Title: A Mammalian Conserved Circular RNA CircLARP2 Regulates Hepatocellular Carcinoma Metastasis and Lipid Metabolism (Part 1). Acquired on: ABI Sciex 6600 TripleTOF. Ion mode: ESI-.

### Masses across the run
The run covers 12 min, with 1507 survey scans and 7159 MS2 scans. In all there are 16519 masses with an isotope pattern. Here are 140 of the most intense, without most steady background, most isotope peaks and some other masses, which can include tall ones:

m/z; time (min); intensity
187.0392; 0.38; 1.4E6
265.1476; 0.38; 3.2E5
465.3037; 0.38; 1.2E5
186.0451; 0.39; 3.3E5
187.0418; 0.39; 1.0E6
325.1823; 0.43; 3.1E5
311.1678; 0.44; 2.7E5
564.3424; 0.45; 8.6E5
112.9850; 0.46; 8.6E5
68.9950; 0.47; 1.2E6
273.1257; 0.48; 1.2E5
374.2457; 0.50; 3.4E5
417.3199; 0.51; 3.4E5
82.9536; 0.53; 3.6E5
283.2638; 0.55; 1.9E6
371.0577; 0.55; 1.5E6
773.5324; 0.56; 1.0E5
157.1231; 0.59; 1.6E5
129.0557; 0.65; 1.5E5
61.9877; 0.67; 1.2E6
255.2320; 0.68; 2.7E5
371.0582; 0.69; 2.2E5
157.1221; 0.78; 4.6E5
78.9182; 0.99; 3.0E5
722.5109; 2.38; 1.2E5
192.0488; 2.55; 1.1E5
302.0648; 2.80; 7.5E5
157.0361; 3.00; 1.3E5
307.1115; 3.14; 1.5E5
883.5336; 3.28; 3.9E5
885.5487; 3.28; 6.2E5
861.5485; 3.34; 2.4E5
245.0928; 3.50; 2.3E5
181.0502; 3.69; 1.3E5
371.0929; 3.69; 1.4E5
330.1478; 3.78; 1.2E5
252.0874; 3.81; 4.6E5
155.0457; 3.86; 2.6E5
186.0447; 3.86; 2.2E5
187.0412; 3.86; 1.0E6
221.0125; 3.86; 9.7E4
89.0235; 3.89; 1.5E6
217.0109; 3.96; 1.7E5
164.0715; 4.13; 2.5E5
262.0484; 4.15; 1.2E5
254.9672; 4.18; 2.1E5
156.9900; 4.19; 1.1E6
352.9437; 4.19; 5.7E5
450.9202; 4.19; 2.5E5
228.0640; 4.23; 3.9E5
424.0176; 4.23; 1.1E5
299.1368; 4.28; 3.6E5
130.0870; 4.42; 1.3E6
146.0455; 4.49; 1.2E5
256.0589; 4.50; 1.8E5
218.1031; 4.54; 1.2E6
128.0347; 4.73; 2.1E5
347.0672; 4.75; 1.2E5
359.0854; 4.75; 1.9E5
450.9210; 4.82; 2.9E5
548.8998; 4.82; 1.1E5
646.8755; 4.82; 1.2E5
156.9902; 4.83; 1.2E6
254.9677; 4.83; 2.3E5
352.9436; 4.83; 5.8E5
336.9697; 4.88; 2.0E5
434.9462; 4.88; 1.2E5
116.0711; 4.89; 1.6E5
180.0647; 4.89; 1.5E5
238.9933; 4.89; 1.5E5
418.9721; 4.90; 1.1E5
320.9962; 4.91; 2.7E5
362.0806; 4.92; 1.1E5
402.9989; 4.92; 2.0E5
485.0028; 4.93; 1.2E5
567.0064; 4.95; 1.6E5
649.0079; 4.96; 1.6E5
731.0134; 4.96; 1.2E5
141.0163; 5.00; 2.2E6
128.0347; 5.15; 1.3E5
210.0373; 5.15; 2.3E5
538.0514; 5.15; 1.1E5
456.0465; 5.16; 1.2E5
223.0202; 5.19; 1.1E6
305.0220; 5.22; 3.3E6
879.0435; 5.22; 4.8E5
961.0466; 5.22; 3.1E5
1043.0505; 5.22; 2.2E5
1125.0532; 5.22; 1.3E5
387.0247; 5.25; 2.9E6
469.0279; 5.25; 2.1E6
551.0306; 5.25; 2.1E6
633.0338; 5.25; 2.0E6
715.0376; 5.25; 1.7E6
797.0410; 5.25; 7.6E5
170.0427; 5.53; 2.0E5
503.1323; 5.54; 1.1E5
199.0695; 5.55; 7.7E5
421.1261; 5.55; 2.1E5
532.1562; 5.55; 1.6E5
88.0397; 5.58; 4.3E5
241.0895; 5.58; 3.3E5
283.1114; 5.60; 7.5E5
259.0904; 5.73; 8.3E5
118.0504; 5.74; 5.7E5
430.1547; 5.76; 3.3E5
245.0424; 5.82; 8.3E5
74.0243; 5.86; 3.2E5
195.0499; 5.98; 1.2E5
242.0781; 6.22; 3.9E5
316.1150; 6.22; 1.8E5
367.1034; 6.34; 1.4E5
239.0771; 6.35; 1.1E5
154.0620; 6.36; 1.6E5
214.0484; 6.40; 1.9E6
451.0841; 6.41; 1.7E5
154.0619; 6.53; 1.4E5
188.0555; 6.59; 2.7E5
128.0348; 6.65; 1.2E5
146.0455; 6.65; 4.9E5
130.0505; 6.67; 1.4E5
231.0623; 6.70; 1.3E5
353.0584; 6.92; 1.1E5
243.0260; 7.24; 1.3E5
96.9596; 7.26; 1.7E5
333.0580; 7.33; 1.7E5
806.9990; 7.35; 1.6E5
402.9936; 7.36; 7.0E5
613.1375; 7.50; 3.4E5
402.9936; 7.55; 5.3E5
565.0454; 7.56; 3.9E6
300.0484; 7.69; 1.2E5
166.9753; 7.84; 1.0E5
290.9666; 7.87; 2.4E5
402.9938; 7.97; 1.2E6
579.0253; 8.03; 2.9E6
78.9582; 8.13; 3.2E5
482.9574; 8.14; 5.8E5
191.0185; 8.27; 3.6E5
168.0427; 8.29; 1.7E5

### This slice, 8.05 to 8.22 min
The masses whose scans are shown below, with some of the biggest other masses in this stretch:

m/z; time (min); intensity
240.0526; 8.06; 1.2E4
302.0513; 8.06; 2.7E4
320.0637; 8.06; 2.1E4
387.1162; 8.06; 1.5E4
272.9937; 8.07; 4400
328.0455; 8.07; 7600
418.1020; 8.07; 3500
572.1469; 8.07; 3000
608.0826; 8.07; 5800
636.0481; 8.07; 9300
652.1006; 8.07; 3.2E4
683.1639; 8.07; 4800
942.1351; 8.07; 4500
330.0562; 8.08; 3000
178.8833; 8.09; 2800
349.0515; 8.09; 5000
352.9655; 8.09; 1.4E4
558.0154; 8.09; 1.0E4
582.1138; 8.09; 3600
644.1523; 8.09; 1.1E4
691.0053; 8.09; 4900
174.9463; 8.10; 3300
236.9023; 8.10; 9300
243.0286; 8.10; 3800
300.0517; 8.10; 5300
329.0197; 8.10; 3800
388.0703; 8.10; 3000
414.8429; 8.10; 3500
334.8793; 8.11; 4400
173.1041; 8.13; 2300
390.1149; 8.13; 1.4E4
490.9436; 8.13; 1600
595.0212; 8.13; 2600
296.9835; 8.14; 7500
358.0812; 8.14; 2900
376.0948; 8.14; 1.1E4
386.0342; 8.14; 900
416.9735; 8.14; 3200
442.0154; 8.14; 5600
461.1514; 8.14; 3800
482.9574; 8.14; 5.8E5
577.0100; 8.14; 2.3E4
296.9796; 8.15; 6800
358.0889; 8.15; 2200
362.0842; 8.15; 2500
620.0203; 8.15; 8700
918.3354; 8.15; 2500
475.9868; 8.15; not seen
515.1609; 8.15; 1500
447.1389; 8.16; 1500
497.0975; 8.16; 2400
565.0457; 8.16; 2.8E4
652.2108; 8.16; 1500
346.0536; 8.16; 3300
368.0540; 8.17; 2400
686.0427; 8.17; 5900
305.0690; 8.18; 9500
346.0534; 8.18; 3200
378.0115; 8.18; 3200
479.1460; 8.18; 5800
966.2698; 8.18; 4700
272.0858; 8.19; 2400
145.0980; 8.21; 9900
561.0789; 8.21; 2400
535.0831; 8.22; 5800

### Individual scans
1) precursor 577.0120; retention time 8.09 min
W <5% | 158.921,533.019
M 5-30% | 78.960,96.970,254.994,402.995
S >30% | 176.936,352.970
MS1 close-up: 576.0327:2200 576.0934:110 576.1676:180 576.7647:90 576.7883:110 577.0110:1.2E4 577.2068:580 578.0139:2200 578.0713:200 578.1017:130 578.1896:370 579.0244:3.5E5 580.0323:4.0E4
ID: Likely formula C15H20N2O18P2 ([M-H]-, ion C15H19N2O18P2-). Much of the strong signal is not assigned to this ion.

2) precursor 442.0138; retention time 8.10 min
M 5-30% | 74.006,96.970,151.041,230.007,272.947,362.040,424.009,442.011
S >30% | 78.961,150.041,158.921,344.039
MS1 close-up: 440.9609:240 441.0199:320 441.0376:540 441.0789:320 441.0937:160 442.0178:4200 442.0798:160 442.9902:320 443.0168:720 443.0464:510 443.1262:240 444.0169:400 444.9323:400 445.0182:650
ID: [M-H]- of C10H15N5O11P2, probably Guanosine diphosphate, Nc1nc(=O)c2ncn(C3OC(COP(=O)(O)OP(=O)(O)O)C(O)C3O)c2[nH]1.

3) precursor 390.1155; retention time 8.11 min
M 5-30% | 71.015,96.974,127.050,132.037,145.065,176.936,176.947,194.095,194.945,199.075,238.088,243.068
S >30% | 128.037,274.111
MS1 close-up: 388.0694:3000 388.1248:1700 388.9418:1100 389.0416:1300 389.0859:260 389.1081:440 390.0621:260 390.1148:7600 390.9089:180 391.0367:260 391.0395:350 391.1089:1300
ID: Tentatively Glu-Glu-Asp, NC(CCC(=O)O)C(=O)NC(CCC(=O)O)C(=O)NC(CC(=O)O)C(=O)O or a related isomer (C14H21N3O10, [M-H]-).
Candidates for C14H21N3O10 [M-H]-, with the chance of each:
- Glu-Glu-Asp, NC(CCC(=O)O)C(=O)NC(CCC(=O)O)C(=O)NC(CC(=O)O)C(=O)O: 0.12
- none of these: 0.88
Peak assignments:
- 199.075: C13H11O2-
- 145.065: C10H9O-
- 127.050: C5H7N2O2-
- 71.015: C3H3O2-

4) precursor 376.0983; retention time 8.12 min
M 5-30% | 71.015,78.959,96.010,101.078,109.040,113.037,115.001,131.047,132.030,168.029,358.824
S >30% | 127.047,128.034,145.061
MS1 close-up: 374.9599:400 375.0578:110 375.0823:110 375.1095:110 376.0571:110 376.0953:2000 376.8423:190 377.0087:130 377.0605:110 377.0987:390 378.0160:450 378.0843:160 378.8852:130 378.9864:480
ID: Likely formula C13H19N3O10 ([M-H]-, ion C13H18N3O10-). Likely class: Carboxylic acids and derivatives.
Candidates for C13H19N3O10 [M-H]-, with the chance of each:
- Glu-Asp-Asp, NC(CCC(=O)O)C(=O)NC(CC(=O)O)C(=O)NC(CC(=O)O)C(=O)O: 0.19
- NC(CCC(=O)NC(CC(=O)O)C(=O)NC(CC(=O)O)C(=O)O)C(=O)O (in silico): 0.16
- none of these: 0.65
Peak assignments:
- 168.029: C7H6NO4-
- 145.061: C5H9N2O3-
- 132.030: C4H6NO4-
- 131.047: C4H7N2O3-
- 128.034: C5H6NO3-
- 109.040: C5H5N2O-
- 96.010: C4H2NO2-
- 71.015: C3H3O2-

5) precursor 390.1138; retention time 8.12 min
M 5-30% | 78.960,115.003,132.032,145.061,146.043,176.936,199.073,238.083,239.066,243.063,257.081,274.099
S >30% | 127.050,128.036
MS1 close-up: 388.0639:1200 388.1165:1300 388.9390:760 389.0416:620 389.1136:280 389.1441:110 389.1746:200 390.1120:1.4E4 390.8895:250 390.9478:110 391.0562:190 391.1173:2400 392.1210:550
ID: Likely formula C14H21N3O10 ([M-H]-, ion C14H20N3O10-).
Candidates for C14H21N3O10 [M-H]-, with the chance of each:
- Glu-Glu-Asp, NC(CCC(=O)O)C(=O)NC(CCC(=O)O)C(=O)NC(CC(=O)O)C(=O)O: 0.20
- none of these: 0.80
Peak assignments:
- 243.063: C9H11N2O6- loss of C5H9NO4
- 239.066: C10H11N2O5- loss of C4H9NO5
- 238.083: C10H12N3O4- loss of C4H8O6
- 199.073: C8H11N2O4- loss of C6H9NO6
- 145.061: C5H9N2O3-
- 128.036: C5H6NO3-
- 127.050: C5H7N2O2-
- 115.003: C4H3O4-

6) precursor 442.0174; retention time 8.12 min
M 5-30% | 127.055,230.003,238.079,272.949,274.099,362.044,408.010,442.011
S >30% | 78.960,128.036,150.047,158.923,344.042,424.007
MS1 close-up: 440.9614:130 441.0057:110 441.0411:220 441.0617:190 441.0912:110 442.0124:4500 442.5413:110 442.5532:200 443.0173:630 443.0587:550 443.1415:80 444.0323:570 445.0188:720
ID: Ion formula C10H14N5O11P2-; adduct and structure open. This scan alone may not settle the call.
Peak assignments:
- 442.011: precursor
- 424.007: C10H12N5O10P2- loss of H2O
- 344.042: C10H11N5O7P- loss of H3PO4
- 128.036: C5H6NO3-
- 78.960: O3P-

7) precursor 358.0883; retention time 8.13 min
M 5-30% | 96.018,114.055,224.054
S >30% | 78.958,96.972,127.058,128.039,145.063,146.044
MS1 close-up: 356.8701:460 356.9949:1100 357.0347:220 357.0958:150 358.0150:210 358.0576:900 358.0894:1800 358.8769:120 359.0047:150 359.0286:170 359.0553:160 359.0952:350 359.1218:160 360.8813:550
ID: Ion formula C13H16N3O9-; adduct and structure open. This ion alone may not settle the call. Much of the strong signal is not assigned to this ion.

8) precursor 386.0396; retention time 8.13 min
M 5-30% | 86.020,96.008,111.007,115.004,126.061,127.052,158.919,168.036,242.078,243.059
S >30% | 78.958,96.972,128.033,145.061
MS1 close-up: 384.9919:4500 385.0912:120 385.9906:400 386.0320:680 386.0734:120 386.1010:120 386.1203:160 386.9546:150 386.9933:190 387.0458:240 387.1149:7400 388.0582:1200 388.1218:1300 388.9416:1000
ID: Likely inorganic or metal-containing ion.

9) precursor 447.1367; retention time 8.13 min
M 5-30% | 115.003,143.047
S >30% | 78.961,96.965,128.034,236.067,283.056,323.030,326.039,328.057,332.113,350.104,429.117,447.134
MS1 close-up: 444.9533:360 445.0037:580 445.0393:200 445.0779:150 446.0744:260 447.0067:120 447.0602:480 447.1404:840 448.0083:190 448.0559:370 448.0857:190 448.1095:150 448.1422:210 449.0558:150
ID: Likely formula C12H25N2O10P ([M+CH3COO]-, ion C14H28N2O12P-). This ion alone may not settle the call.
Peak assignments:
- 447.134: precursor
- 328.057: C13H15NO7P-
- 236.067: C8H15NO5P-
- 143.047: C3H12O4P-
- 128.034: C5H6NO3-
- 115.003: C4H3O4-

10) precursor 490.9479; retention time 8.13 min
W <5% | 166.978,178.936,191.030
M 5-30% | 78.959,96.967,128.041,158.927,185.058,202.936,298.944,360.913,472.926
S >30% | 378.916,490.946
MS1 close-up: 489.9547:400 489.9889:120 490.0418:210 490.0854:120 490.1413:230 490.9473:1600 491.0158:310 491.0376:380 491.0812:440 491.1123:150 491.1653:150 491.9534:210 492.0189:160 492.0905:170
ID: Likely inorganic or metal-containing ion. The spectrum may be mixed.

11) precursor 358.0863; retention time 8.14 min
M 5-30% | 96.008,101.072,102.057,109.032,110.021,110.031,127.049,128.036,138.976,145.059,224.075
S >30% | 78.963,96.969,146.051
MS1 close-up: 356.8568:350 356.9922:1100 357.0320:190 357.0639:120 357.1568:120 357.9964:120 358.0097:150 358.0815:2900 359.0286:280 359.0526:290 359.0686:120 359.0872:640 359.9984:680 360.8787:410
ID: Best ion formula, uncertain: C13H16N3O9-. This ion alone may not settle the call. Much of the strong signal is not assigned to this ion.

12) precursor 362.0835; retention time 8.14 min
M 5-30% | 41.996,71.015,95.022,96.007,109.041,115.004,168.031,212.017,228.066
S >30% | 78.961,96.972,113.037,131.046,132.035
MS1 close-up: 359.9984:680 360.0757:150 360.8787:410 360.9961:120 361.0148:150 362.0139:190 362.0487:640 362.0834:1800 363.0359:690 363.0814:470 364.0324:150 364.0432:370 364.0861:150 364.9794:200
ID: Ion formula C12H16N3O10-; adduct and structure open. This scan alone may not settle the call. Much of the strong signal is not assigned to this ion.

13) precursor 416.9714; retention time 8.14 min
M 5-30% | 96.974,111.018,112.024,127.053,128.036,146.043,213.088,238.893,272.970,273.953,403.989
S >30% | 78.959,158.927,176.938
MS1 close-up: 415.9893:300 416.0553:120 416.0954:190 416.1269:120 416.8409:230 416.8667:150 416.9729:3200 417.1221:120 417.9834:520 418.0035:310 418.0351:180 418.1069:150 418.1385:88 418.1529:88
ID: Likely inorganic or metal-containing ion.

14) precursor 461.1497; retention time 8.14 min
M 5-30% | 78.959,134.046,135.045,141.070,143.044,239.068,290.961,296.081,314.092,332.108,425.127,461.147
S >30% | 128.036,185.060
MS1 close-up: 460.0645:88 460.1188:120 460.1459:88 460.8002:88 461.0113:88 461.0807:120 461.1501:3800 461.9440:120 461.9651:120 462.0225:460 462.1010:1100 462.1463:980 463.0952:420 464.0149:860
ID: Neutral losses: 2 H2O to 425.127, C5H7NO3 to 332.108.

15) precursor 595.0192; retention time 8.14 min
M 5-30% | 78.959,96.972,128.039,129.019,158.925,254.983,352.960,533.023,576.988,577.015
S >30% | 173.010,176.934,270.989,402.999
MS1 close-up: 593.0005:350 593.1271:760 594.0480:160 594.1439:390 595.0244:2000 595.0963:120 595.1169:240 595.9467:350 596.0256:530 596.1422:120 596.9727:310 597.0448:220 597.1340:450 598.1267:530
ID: Best ion formula, uncertain: C15H21N2O19P2-. This ion alone may not settle the call.

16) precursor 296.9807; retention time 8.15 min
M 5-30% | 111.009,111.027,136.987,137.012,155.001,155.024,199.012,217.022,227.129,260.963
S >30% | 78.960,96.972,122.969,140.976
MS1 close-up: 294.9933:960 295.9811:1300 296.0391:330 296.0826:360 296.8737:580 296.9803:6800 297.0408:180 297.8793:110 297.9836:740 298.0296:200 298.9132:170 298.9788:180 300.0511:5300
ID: Likely inorganic or metal-containing ion.

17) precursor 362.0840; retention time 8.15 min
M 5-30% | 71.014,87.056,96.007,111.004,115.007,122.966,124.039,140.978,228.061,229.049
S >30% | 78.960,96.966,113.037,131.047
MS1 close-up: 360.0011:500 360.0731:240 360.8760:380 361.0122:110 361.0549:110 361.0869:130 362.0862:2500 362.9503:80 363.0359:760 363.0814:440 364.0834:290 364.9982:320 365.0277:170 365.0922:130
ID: Ion formula C12H16N3O10-; adduct and structure open. This scan alone may not settle the call. Much of the strong signal is not assigned to this ion.

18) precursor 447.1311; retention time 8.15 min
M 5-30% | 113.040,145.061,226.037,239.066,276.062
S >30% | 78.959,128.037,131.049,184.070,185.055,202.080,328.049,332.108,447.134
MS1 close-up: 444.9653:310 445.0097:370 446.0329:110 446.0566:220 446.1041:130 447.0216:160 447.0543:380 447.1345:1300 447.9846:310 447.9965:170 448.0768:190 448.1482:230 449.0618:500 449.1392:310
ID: Unassigned.

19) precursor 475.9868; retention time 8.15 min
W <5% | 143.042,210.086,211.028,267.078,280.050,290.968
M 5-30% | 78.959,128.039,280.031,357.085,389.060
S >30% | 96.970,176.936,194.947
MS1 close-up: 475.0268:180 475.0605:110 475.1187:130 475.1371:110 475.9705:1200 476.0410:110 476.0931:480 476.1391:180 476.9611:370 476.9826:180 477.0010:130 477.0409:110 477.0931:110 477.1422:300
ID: Likely inorganic or metal-containing ion.

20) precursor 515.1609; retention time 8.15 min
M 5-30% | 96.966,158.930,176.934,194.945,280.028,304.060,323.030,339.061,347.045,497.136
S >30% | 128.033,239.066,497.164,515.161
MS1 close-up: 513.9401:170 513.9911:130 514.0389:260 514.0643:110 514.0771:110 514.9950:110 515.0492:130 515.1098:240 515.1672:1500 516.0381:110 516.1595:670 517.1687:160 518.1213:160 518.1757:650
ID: Likely formula C20H28N4O12 ([M-H]-, ion C20H27N4O12-). This scan alone may not settle the call.
Candidates for C20H28N4O12 [M-H]-, with the chance of each:
- O=C(O)CCC(NC(=O)C(CCC(=O)O)NC(=O)C(CCC(=O)O)NC(=O)C1CCC(=O)N1)C(=O)O (in silico): 0.10
- O=C(O)CCC1NC(=O)C(CCC(=O)O)NC(=O)C(CCC(=O)O)NC(=O)C(CCC(=O)O)NC1=O (in silico): 0.05
- none of these: 0.85
Peak assignments:
- 515.161: precursor
- 347.045: C10H11N4O10- loss of C10H16O2
- 339.061: C17H11N2O6-
- 239.066: C10H11N2O5-

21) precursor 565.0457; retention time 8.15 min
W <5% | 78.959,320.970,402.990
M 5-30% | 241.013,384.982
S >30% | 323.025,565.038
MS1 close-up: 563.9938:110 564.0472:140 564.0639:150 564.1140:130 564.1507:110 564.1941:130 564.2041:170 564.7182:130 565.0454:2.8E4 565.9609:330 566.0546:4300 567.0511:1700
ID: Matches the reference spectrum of Uridine diphosphate glucose. Formula C15H24N2O17P2, ion [M-H]-, structure c1cn(C2OC(COP(=O)(O)OP(=O)(O)OC3OC(CO)C(O)C(O)C3O)C(O)C2O)c(=O)[nH]c1=O. Regioisomers cannot be ruled out by MS2. Compound class: Nucleosides, nucleotides, and analogues > Pyrimidine nucleotides.
Peak assignments:
- 384.982: C9H11N2O11P2- loss of C6H12O6
- 78.959: O3P-

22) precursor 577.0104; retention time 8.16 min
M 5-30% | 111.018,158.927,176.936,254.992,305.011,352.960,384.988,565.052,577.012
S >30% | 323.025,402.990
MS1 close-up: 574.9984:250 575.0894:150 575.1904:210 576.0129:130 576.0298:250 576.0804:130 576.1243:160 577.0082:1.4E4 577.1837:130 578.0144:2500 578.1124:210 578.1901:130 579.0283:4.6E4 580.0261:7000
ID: Likely formula C15H20N2O18P2 ([M-H]-, ion C15H19N2O18P2-). Likely class: Pyrimidine nucleotides.
Candidates for C15H20N2O18P2 [M-H]-, with the chance of each:
- O=C(O)C1OC(OP(=O)(O)OP(=O)(O)OCC2OC(n3ccc(=O)[nH]c3=O)C(O)C2O)C(O)C(O)C1=O (in silico): 0.11
- none of these: 0.89

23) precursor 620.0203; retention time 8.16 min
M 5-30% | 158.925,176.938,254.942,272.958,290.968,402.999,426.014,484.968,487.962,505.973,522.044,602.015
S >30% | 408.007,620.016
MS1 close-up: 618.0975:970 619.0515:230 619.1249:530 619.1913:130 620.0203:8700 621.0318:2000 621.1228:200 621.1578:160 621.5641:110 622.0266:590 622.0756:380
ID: Likely formula C15H22N5O16P3 ([M-H]-, ion C15H21N5O16P3-). Likely class: Purine nucleotides.
Candidates for C15H22N5O16P3 [M-H]-, with the chance of each:
- ADP-ribose 1"-2" cyclic phosphate, Nc1ncnc2c1ncn2C1OC(COP(=O)(O)OP(=O)(O)OCC2OC3OP(=O)(O)OC3C2O)C(O)C1O: 0.38
- 2'-phospho-cyclic ADP-ribose, Nc1c2ncn3c2nc[n+]1C1OC(COP(=O)(O)OP(=O)([O-])OCC2OC3C(OP(=O)(O)O)C2O)C(O)C1O: 0.13
- Nc1ncnc2c1ncn2C1OC(COP(=O)(O)OP(=O)(O)OCC2OCC(O)=C2O)C(O)C1OP(=O)(O)O: 0.05
- N=c1c2ncn3c2ncn1C1OC(COP(=O)(O)OP(=O)(O)OP(=O)(O)OCC2OC3C(O)C2O)C(O)C1O: 0.03
- none of these: 0.41
Peak assignments:
- 620.016: precursor
- 522.044: C15H18N5O12P2- loss of H3PO4

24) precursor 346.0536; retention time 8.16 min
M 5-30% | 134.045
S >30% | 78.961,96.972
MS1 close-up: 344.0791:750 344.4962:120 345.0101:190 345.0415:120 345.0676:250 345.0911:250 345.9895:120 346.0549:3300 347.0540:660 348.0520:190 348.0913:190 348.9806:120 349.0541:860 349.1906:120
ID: Ion formula C10H13N5O7P-; adduct and structure open. Much of the strong signal is not assigned to this ion.

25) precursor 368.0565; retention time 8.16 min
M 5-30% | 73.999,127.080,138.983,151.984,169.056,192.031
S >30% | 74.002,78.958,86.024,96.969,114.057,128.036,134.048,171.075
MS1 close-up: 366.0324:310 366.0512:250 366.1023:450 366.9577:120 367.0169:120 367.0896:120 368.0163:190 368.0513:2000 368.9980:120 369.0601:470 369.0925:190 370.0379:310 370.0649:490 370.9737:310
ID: Ion formula C11H18N3O7S2-; adduct and structure open. This scan alone may not settle the call.
Peak assignments:
- 171.075: C7H11N2O3- loss of C4H7NO4S2
- 128.036: C5H6NO3-
- 114.057: C5H8NO2-
- 86.024: C3H4NO2-

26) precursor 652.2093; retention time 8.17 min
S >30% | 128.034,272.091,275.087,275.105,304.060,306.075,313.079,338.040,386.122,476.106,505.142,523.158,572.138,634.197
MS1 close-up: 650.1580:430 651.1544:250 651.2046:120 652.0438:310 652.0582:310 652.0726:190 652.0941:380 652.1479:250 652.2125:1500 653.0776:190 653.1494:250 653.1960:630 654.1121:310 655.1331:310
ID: Candidate ion formulas, none certain: C37H35NO8P- 0.18. Neutral losses: H2O to 634.197.

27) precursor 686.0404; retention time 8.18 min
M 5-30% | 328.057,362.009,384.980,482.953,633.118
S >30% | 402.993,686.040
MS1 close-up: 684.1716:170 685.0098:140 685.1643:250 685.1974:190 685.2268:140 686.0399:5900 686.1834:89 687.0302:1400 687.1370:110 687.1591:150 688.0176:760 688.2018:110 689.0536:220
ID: Likely formula C17H28N3O20P3 ([M-H]-, ion C17H27N3O20P3-). Likely class: Pyrimidine nucleotides.
Candidates for C17H28N3O20P3 [M-H]-, with the chance of each:
- CC(=O)NC1C(OP(=O)(O)OP(=O)(O)OCC2OC(n3ccc(=O)[nH]c3=O)C(O)C2O)OC(CO)C(O)C1OP(=O)(O)O: 0.16
- CC(=O)NC1C(OP(=O)(O)OP(=O)(O)OP(=O)(O)OCC2OC(n3ccc(=O)[nH]c3=O)C(O)C2O)OC(CO)C(O)C1O (in silico): 0.15
- CC(=O)NC1C(OP(=O)(O)OP(=O)(O)OCC2OC(n3ccc(=O)[nH]c3=O)C(O)C2O)OC(COP(=O)(O)O)C(O)C1O: 0.06
- none of these: 0.63

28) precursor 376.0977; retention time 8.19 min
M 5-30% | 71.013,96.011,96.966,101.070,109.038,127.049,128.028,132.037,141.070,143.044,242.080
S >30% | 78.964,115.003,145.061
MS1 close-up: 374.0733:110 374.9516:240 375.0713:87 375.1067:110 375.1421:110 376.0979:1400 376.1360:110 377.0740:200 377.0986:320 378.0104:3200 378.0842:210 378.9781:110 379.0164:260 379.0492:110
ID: Likely formula C13H19N3O10 ([M-H]-, ion C13H18N3O10-). Likely class: Carboxylic acids and derivatives. This scan alone may not settle the call.
Candidates for C13H19N3O10 [M-H]-, with the chance of each:
- Glu-Asp-Asp, NC(CCC(=O)O)C(=O)NC(CC(=O)O)C(=O)NC(CC(=O)O)C(=O)O: 0.17
- NC(CCC(=O)NC(CC(=O)O)C(=O)NC(CC(=O)O)C(=O)O)C(=O)O (in silico): 0.14
- none of these: 0.69
Peak assignments:
- 145.061: C5H9N2O3-
- 141.070: C11H9-
- 115.003: C4H3O4-
- 71.013: C3H3O2-

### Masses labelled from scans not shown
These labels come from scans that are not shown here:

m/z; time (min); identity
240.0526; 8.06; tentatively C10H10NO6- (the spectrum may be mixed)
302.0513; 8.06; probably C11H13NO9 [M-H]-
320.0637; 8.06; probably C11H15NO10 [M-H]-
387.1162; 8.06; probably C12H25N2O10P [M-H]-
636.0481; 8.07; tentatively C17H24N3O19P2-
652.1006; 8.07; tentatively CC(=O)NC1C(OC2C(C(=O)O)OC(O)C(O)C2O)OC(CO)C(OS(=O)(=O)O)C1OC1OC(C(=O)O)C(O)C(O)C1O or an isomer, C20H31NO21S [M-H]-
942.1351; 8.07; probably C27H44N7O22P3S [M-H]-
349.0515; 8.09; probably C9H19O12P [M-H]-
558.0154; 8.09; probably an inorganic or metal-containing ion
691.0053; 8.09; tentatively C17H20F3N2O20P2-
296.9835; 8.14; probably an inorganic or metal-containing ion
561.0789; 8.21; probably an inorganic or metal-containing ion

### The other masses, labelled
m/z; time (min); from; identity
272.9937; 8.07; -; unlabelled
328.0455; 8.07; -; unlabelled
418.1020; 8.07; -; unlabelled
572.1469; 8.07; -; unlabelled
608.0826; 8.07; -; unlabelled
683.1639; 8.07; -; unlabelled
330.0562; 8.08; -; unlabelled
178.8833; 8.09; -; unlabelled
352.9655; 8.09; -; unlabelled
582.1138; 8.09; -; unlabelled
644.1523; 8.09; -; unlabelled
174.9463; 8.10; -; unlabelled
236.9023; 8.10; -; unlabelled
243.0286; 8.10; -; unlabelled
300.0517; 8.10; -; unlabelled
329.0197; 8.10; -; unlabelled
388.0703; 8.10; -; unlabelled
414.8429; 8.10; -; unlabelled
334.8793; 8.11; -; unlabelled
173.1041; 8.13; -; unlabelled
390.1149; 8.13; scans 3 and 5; tentatively Glu-Glu-Asp or an isomer, C14H21N3O10 [M-H]-
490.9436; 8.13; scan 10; probably an inorganic or metal-containing ion
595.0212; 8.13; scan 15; tentatively C15H21N2O19P2-
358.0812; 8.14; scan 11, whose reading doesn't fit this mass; unlabelled
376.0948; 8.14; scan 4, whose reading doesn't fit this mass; unlabelled
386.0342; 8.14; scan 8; probably an inorganic or metal-containing ion
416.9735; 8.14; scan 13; probably an inorganic or metal-containing ion
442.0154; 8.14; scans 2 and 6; likely Guanosine diphosphate, C10H15N5O11P2 [M-H]-
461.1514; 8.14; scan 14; unlabelled
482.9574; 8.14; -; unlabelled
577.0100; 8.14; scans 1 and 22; probably C15H20N2O18P2 [M-H]- (the spectrum may be mixed)
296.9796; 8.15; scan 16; probably an inorganic or metal-containing ion
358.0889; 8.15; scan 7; probably C13H16N3O9- (the spectrum may be mixed)
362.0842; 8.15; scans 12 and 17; probably C12H16N3O10- (the spectrum may be mixed)
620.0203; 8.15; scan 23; probably C15H22N5O16P3 [M-H]-
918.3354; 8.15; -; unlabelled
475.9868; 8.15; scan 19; probably an inorganic or metal-containing ion (not in the survey scan, so doubtful)
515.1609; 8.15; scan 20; probably C20H28N4O12 [M-H]-
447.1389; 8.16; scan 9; probably C12H25N2O10P [M+CH3COO]-
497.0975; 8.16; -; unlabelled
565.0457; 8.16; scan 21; putatively Uridine diphosphate glucose or an isomer, C15H24N2O17P2 [M-H]-
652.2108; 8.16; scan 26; unlabelled
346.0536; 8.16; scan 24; probably C10H13N5O7P- (the spectrum may be mixed)
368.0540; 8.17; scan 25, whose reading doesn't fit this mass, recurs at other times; unlabelled (perhaps background, or a peak's tail)
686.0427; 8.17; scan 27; probably C17H28N3O20P3 [M-H]-
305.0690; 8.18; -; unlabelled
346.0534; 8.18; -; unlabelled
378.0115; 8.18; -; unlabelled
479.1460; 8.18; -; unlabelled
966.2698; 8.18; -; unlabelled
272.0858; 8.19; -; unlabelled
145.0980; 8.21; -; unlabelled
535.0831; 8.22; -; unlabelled